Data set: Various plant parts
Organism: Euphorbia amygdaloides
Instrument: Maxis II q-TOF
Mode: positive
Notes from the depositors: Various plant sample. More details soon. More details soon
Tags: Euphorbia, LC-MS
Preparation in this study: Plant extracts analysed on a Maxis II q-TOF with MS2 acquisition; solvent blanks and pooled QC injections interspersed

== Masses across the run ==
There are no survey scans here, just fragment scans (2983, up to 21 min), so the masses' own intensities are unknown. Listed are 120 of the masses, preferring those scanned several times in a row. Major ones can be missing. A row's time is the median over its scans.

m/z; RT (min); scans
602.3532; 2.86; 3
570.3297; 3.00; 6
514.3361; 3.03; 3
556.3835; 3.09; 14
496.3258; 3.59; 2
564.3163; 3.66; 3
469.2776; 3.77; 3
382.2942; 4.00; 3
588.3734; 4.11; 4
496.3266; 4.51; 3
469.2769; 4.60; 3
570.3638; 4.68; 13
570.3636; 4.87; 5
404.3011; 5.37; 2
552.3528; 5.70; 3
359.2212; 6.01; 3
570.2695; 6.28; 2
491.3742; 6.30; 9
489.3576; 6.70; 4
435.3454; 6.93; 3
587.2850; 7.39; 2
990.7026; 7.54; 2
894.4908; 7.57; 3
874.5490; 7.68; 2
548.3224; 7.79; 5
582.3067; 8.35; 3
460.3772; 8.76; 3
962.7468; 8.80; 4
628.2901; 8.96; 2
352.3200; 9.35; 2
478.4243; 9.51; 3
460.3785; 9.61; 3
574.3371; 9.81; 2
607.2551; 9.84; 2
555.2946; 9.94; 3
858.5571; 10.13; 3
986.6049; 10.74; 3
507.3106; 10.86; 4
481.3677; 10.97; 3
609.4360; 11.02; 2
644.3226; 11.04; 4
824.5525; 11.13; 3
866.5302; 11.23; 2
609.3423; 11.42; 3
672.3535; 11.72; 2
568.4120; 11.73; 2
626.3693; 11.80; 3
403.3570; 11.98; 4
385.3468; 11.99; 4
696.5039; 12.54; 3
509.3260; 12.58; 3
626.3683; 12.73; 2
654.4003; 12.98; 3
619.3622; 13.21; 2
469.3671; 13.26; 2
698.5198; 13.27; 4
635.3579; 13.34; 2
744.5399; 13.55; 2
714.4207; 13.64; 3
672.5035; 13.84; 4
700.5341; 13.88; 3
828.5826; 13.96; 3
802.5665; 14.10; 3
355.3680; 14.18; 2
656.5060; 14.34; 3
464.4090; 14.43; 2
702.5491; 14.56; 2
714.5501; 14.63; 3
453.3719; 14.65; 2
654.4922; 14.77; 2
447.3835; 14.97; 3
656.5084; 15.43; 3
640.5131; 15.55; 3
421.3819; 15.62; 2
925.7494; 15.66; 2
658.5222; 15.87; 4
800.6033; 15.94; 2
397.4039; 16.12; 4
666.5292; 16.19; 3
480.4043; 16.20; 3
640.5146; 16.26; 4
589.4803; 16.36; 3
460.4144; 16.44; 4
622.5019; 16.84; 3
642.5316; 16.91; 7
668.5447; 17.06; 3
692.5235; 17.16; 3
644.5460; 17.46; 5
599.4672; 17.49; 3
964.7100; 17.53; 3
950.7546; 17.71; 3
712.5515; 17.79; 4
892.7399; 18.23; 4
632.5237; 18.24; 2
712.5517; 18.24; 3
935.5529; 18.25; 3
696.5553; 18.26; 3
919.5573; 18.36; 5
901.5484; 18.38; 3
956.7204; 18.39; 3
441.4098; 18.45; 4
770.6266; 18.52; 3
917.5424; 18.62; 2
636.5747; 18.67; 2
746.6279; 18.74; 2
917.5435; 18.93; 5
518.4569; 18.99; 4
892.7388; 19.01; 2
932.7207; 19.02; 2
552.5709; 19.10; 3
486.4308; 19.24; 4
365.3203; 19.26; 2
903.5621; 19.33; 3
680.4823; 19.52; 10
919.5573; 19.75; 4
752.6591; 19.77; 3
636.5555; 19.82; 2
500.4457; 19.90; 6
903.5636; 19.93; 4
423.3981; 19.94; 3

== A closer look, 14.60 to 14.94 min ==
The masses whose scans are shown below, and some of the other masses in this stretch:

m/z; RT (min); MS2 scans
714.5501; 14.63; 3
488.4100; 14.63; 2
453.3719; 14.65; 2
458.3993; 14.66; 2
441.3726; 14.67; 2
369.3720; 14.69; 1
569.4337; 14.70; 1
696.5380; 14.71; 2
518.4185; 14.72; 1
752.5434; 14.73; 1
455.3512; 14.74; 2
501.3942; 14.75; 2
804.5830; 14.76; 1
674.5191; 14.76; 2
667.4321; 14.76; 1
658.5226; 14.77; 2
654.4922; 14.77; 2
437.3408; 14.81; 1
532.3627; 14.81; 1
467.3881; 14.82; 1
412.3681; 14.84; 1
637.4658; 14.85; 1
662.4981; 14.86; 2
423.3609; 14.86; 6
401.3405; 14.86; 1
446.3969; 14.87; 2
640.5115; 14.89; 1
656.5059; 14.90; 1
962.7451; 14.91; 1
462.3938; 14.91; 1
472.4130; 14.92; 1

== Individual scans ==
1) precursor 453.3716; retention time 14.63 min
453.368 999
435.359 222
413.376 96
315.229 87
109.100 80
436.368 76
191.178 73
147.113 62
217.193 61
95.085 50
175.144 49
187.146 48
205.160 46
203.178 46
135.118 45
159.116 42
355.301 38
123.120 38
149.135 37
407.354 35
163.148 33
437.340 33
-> Composition C31H49O2+; not identified further. Confidence 0.99.
Peaks:
- 453.368 C31H49O2+ precursor
- 437.340 C30H45O2+ loss of CH4
- 436.368 C31H48O+•
- 435.359 C31H47O+ loss of H2O
- 315.229 C21H31O2+
- 217.193 C16H25+
- 203.178 C15H23+
- 191.178 C14H23+
- 187.146 C14H19+
- 163.148 C12H19+
- 159.116 C12H15+
- 109.100 C8H13+
- 95.085 C7H11+

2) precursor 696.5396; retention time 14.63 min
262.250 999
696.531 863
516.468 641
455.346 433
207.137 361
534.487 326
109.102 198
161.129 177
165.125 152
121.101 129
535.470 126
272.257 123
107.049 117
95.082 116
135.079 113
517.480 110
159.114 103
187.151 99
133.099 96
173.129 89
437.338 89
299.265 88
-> Precursor loses C6H10O5 to 534.487. Low-mass fragments fit 107.049 C7H7O+.

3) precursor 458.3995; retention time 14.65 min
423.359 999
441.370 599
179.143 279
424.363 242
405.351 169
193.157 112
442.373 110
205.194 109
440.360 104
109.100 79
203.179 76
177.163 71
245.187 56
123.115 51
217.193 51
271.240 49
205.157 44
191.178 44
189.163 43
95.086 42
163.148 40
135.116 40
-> Likely formula C30H48O2 ([M+NH4]+, ion C30H52NO2+). Confidence 0.95.
Peaks:
- 441.370 C30H49O2+ loss of NH3
- 423.359 C30H47O+ loss of H2O + NH3
- 271.240 C20H31+
- 217.193 C16H25+
- 205.194 C15H25+
- 205.157 C14H21O+
- 203.179 C15H23+
- 193.157 C13H21O+
- 191.178 C14H23+
- 189.163 C14H21+
- 179.143 C12H19O+
- 177.163 C13H21+
- 163.148 C12H19+
- 123.115 C9H15+
- 109.100 C8H13+

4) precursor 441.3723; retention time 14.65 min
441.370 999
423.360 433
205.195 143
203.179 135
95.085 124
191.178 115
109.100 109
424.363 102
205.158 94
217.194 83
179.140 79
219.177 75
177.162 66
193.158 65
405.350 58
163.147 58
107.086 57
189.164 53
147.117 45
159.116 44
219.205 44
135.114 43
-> Composition C30H49O2+; not identified further. Confidence 1.00.
Peaks:
- 441.370 C30H49O2+ precursor
- 423.360 C30H47O+ loss of H2O
- 405.350 C30H45+ loss of 2 H2O
- 217.194 C16H25+
- 205.195 C15H25+
- 205.158 C14H21O+
- 203.179 C15H23+
- 193.158 C13H21O+
- 191.178 C14H23+
- 189.164 C14H21+
- 177.162 C13H21+
- 163.147 C12H19+
- 159.116 C12H15+
- 147.117 C11H15+
- 109.100 C8H13+
- 95.085 C7H11+

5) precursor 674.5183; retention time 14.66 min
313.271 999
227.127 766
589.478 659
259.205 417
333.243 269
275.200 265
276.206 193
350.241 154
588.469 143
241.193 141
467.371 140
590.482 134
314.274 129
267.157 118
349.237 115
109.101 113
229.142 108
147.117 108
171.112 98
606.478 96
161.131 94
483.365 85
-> Low-mass fragments fit 109.101 C8H13+.

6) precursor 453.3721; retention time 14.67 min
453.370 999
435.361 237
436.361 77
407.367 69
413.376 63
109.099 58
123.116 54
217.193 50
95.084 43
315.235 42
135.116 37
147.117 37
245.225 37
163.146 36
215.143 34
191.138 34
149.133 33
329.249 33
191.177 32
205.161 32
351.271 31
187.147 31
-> Composition C31H49O2+; not identified further. A better scan would help confirm this. Confidence 0.97.
Peaks:
- 453.370 C31H49O2+ precursor
- 435.361 C31H47O+ loss of H2O
- 407.367 C30H47+ loss of CH2O2
- 245.225 C18H29+
- 217.193 C16H25+
- 187.147 C14H19+
- 147.117 C11H15+
- 135.116 C10H15+
- 123.116 C9H15+

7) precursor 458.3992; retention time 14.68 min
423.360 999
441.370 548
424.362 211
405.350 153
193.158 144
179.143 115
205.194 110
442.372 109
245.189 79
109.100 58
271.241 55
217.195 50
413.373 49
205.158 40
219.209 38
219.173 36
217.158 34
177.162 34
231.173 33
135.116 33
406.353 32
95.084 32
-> Likely formula C30H48O2 ([M+NH4]+, ion C30H52NO2+). Confidence 0.95.
Peaks:
- 441.370 C30H49O2+ loss of NH3
- 423.360 C30H47O+ loss of H2O + NH3
- 405.350 C30H45+ loss of 2 H2O + NH3
- 271.241 C20H31+
- 245.189 C17H25O+
- 217.195 C16H25+
- 205.194 C15H25+
- 193.158 C13H21O+
- 109.100 C8H13+

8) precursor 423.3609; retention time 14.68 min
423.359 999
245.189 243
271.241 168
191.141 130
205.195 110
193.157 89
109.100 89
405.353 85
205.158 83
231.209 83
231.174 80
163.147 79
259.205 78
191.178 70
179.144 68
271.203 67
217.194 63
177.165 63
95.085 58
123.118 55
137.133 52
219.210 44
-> Composition C30H47O+; not identified further. Confidence 0.97.
Peaks:
- 423.359 C30H47O+ precursor
- 271.241 C20H31+
- 271.203 C19H27O+
- 259.205 C18H27O+
- 245.189 C17H25O+
- 231.209 C17H27+
- 231.174 C16H23O+
- 219.210 C16H27+
- 217.194 C16H25+
- 205.158 C14H21O+
- 193.157 C13H21O+
- 191.178 C14H23+
- 191.141 C13H19O+
- 163.147 C12H19+
- 137.133 C10H17+
- 109.100 C8H13+
- 95.085 C7H11+

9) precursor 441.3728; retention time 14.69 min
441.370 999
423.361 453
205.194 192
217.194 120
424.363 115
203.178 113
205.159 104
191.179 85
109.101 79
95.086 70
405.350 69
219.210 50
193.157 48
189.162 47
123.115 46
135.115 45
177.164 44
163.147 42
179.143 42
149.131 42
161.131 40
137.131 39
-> Composition C30H49O2+; not identified further. Confidence 1.00.
Peaks:
- 441.370 C30H49O2+ precursor
- 423.361 C30H47O+ loss of H2O
- 405.350 C30H45+ loss of 2 H2O
- 219.210 C16H27+
- 217.194 C16H25+
- 205.194 C15H25+
- 203.178 C15H23+
- 193.157 C13H21O+
- 191.179 C14H23+
- 189.162 C14H21+
- 179.143 C12H19O+
- 163.147 C12H19+
- 149.131 C11H17+
- 137.131 C10H17+
- 135.115 C10H15+
- 123.115 C9H15+
- 109.101 C8H13+

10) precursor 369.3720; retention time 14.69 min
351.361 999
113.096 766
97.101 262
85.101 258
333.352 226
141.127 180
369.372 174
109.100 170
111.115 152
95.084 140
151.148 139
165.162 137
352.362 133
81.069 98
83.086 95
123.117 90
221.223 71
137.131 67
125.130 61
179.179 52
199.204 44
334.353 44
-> Ranked ion formulas (unconfirmed): C24H49O2+, score 0.96. The first would be C24H48O2 as [M+H]+. Under C24H49O2+: peaks explained: 351.361 C24H47O+, 199.204 C13H27O+, 179.179 C13H23+, 151.148 C11H19+, 141.127 C9H17O+, 137.131 C10H17+, 123.117 C9H15+, 113.096 C7H13O+, 109.100 C8H13+, 97.101 C7H13+, 85.101 C6H13+, 81.069 C6H9+. Precursor loses H2O to 351.361.

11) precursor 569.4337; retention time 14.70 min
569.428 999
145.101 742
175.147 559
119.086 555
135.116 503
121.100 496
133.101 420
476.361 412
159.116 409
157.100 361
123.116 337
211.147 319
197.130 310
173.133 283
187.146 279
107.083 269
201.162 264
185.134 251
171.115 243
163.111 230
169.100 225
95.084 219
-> Low-mass fragments fit 169.100 C13H13+, 159.116 C12H15+, 157.100 C12H13+, 145.101 C11H13+, 135.116 C10H15+, 123.116 C9H15+.

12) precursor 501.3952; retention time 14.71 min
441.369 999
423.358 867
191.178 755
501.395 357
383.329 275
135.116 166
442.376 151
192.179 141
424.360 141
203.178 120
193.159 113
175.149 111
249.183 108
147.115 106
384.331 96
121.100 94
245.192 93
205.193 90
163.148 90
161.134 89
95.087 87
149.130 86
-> Composition C32H53O4+; not identified further. Confidence 1.00.
Peaks:
- 501.395 C32H53O4+ precursor
- 442.376 C30H50O2+•
- 441.369 C30H49O2+ loss of C2H4O2
- 383.329 C27H43O+
- 249.183 C16H25O2+
- 205.193 C15H25+
- 203.178 C15H23+
- 191.178 C14H23+
- 163.148 C12H19+
- 135.116 C10H15+

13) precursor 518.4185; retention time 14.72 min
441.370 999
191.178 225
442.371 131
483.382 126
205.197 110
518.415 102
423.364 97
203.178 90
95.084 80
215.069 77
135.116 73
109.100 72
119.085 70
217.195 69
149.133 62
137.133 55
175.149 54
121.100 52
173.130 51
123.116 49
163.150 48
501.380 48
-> Composition C32H56NO4+; not identified further. Confidence 1.00. Class: Prenol lipids.
Peaks:
- 518.415 C32H56NO4+ precursor
- 483.382 C32H51O3+ loss of H2O + NH3
- 441.370 C30H49O2+ loss of C2H7NO2
- 215.069 C13H11O3+
- 203.178 C15H23+
- 191.178 C14H23+
- 135.116 C10H15+
- 123.116 C9H15+
- 119.085 C9H11+
- 109.100 C8H13+
- 95.084 C7H11+

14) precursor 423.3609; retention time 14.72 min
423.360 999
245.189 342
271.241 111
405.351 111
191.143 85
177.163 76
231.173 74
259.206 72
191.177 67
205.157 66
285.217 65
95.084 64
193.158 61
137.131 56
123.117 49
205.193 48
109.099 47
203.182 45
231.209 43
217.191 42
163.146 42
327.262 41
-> Composition C30H47O+; not identified further. Confidence 0.97.
Peaks:
- 423.360 C30H47O+ precursor
- 271.241 C20H31+
- 245.189 C17H25O+
- 231.209 C17H27+
- 231.173 C16H23O+
- 205.193 C15H25+
- 205.157 C14H21O+
- 193.158 C13H21O+
- 191.143 C13H19O+
- 177.163 C13H21+
- 137.131 C10H17+
- 123.117 C9H15+
- 95.084 C7H11+

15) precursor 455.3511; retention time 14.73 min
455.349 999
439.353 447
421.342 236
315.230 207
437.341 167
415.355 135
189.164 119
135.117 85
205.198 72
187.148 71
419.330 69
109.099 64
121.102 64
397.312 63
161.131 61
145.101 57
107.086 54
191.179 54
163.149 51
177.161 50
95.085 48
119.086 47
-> Composition C30H47O3+; not identified further.

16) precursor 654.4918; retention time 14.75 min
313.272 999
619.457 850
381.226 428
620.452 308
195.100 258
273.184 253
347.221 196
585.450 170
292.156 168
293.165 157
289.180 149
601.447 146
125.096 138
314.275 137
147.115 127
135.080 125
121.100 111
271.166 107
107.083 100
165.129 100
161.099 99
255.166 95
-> Ion formula probably C37H68NO8+. Confidence 0.81.
Peaks:
- 381.226 C21H33O6+
- 347.221 C21H31O4+
- 313.272 C19H37O3+
- 289.180 C21H23N+•
- 273.184 C18H25O2+
- 195.100 C11H15O3+
- 147.115 C11H15+
- 135.080 C9H11O+
- 125.096 C8H13O+

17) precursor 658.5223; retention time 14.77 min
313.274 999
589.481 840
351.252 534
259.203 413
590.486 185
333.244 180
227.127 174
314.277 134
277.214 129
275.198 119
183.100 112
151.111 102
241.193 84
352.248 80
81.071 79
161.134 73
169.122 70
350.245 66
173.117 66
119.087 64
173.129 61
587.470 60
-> Low-mass fragments fit 169.122 C10H17O2+, 151.111 C10H15O+.

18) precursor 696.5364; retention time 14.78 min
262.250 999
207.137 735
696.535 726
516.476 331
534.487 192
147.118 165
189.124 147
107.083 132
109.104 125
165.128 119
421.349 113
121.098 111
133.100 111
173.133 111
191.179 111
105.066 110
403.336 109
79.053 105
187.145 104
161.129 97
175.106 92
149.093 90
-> Ion formula probably C40H74NO8+. A better scan would help confirm this.

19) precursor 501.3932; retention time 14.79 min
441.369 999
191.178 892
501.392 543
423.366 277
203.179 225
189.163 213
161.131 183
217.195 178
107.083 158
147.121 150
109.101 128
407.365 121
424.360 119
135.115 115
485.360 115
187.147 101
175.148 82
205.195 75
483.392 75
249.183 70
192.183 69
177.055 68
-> Composition C32H53O4+; not identified further. Confidence 1.00.
Peaks:
- 501.392 C32H53O4+ precursor
- 485.360 C31H49O4+ loss of CH4
- 441.369 C30H49O2+ loss of C2H4O2
- 407.365 C30H47+ loss of C2H6O4
- 249.183 C16H25O2+
- 203.179 C15H23+
- 191.178 C14H23+
- 189.163 C14H21+
- 187.147 C14H19+
- 109.101 C8H13+

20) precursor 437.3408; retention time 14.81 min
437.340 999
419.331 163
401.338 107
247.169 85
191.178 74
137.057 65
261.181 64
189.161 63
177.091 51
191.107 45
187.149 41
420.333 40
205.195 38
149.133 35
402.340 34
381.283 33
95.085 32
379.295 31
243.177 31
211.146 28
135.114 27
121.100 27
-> Composition C30H45O2+; not identified further.

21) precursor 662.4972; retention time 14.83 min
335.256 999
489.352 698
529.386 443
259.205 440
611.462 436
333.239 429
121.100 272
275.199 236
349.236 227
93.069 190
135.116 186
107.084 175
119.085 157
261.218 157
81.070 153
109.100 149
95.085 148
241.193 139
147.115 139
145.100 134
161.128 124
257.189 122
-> Ion formula probably C37H69NNaO7+. This ion alone may not settle the call. Confidence 0.78.
Peaks:
- 489.352 C28H50NaO5+
- 349.236 C21H33O4+
- 335.256 C21H35O3+
- 333.239 C19H34NaO3+
- 275.199 C18H27O2+
- 261.218 C16H30NaO+
- 259.205 C18H27O+
- 257.189 C18H25O+
- 147.115 C11H15+
- 145.100 C11H13+
- 135.116 C10H15+
- 119.085 C9H11+
- 109.100 C8H13+
- 95.085 C7H11+
- 93.069 C7H9+
- 81.070 C6H9+

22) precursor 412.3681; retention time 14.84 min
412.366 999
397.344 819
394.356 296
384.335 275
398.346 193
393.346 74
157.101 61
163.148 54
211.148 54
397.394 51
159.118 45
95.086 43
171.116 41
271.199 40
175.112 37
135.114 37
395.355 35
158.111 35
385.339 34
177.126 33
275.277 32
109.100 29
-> Precursor loses H2O to 394.356, C2H4 to 384.335. Low-mass fragments fit 171.116 C13H15+, 163.148 C12H19+, 157.101 C12H13+.

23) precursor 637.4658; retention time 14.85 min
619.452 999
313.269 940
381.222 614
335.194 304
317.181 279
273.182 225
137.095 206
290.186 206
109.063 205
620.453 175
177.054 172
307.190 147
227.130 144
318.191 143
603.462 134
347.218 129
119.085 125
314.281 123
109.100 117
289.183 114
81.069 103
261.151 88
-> Ion formula probably C37H65O8+. This ion alone may not settle the call. Much of the strong signal is not assigned to this ion.

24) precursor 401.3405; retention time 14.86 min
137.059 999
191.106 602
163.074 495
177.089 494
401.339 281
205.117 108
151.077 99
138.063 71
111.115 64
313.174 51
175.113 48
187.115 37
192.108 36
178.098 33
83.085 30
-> Composition C27H45O2+; not identified further. Confidence 0.98. Class: Prenol lipids. A better scan would help confirm this.
Peaks:
- 401.339 C27H45O2+ precursor
- 191.106 C12H15O2+
- 163.074 C10H11O2+
- 137.059 C8H9O2+

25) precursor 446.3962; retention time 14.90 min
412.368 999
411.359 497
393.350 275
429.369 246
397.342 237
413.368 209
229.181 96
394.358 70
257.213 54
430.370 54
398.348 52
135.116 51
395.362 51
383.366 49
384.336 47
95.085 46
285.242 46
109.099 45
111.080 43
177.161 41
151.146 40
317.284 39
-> Likely formula C29H48O2 ([M+NH4]+, ion C29H52NO2+). Confidence 0.88.
Peaks:
- 429.369 C29H49O2+ loss of NH3
- 412.368 C29H48O+•
- 411.359 C29H47O+ loss of H2O + NH3
- 397.342 C28H45O+
- 393.350 C29H45+ loss of 2 H2O + NH3
- 383.366 C28H47+ loss of CH5NO2
- 135.116 C10H15+
- 111.080 C7H11O+
- 95.085 C7H11+

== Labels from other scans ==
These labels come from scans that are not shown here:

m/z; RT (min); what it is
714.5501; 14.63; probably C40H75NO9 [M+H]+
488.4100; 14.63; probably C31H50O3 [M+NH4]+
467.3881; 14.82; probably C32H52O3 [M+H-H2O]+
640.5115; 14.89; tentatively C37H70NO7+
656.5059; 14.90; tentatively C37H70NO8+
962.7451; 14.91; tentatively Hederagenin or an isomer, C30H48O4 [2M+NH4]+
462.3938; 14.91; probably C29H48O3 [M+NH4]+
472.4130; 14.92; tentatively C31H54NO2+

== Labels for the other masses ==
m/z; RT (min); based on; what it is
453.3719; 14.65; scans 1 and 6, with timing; probably [M+H-H2O]+ of the molecule that gives 488.4100 (C31H50O3)
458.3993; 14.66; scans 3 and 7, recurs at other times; probably C30H48O2 [M+NH4]+ (perhaps background, or a peak's tail)
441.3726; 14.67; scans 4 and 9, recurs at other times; C30H49O2+ (perhaps background, or a peak's tail)
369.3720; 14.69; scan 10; unknown
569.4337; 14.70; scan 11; unknown
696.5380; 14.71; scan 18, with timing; probably [M+H-H2O]+ of the molecule that gives 714.5501 (C40H75NO9)
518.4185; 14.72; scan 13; C32H56NO4+
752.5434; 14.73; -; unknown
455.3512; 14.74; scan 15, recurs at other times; probably C30H47O3+ (perhaps background, or a peak's tail)
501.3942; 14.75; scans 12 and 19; C32H53O4+
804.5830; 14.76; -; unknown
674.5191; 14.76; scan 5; unknown
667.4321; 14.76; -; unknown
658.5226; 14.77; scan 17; unknown
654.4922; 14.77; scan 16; tentatively C37H68NO8+
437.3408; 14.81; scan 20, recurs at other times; probably C30H45O2+ (perhaps background, or a peak's tail)
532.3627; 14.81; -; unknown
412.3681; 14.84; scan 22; unknown
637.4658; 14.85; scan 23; tentatively C37H65O8+ (the spectrum may be mixed)
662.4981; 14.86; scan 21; tentatively C37H69NNaO7+
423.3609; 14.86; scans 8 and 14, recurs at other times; C30H47O+ (perhaps background, or a peak's tail)
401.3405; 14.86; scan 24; probably C27H45O2+
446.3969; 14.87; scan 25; probably C29H48O2 [M+NH4]+

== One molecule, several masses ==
- At 14.63 min, 2 masses probably come from one molecule, C40H75NO9: 714.5501 [M+H]+ and 696.5380 [M+H-H2O]+.
- At 14.63 min, 2 masses probably come from one molecule, C31H50O3: 488.4100 [M+NH4]+ and 453.3719 [M+H-H2O]+.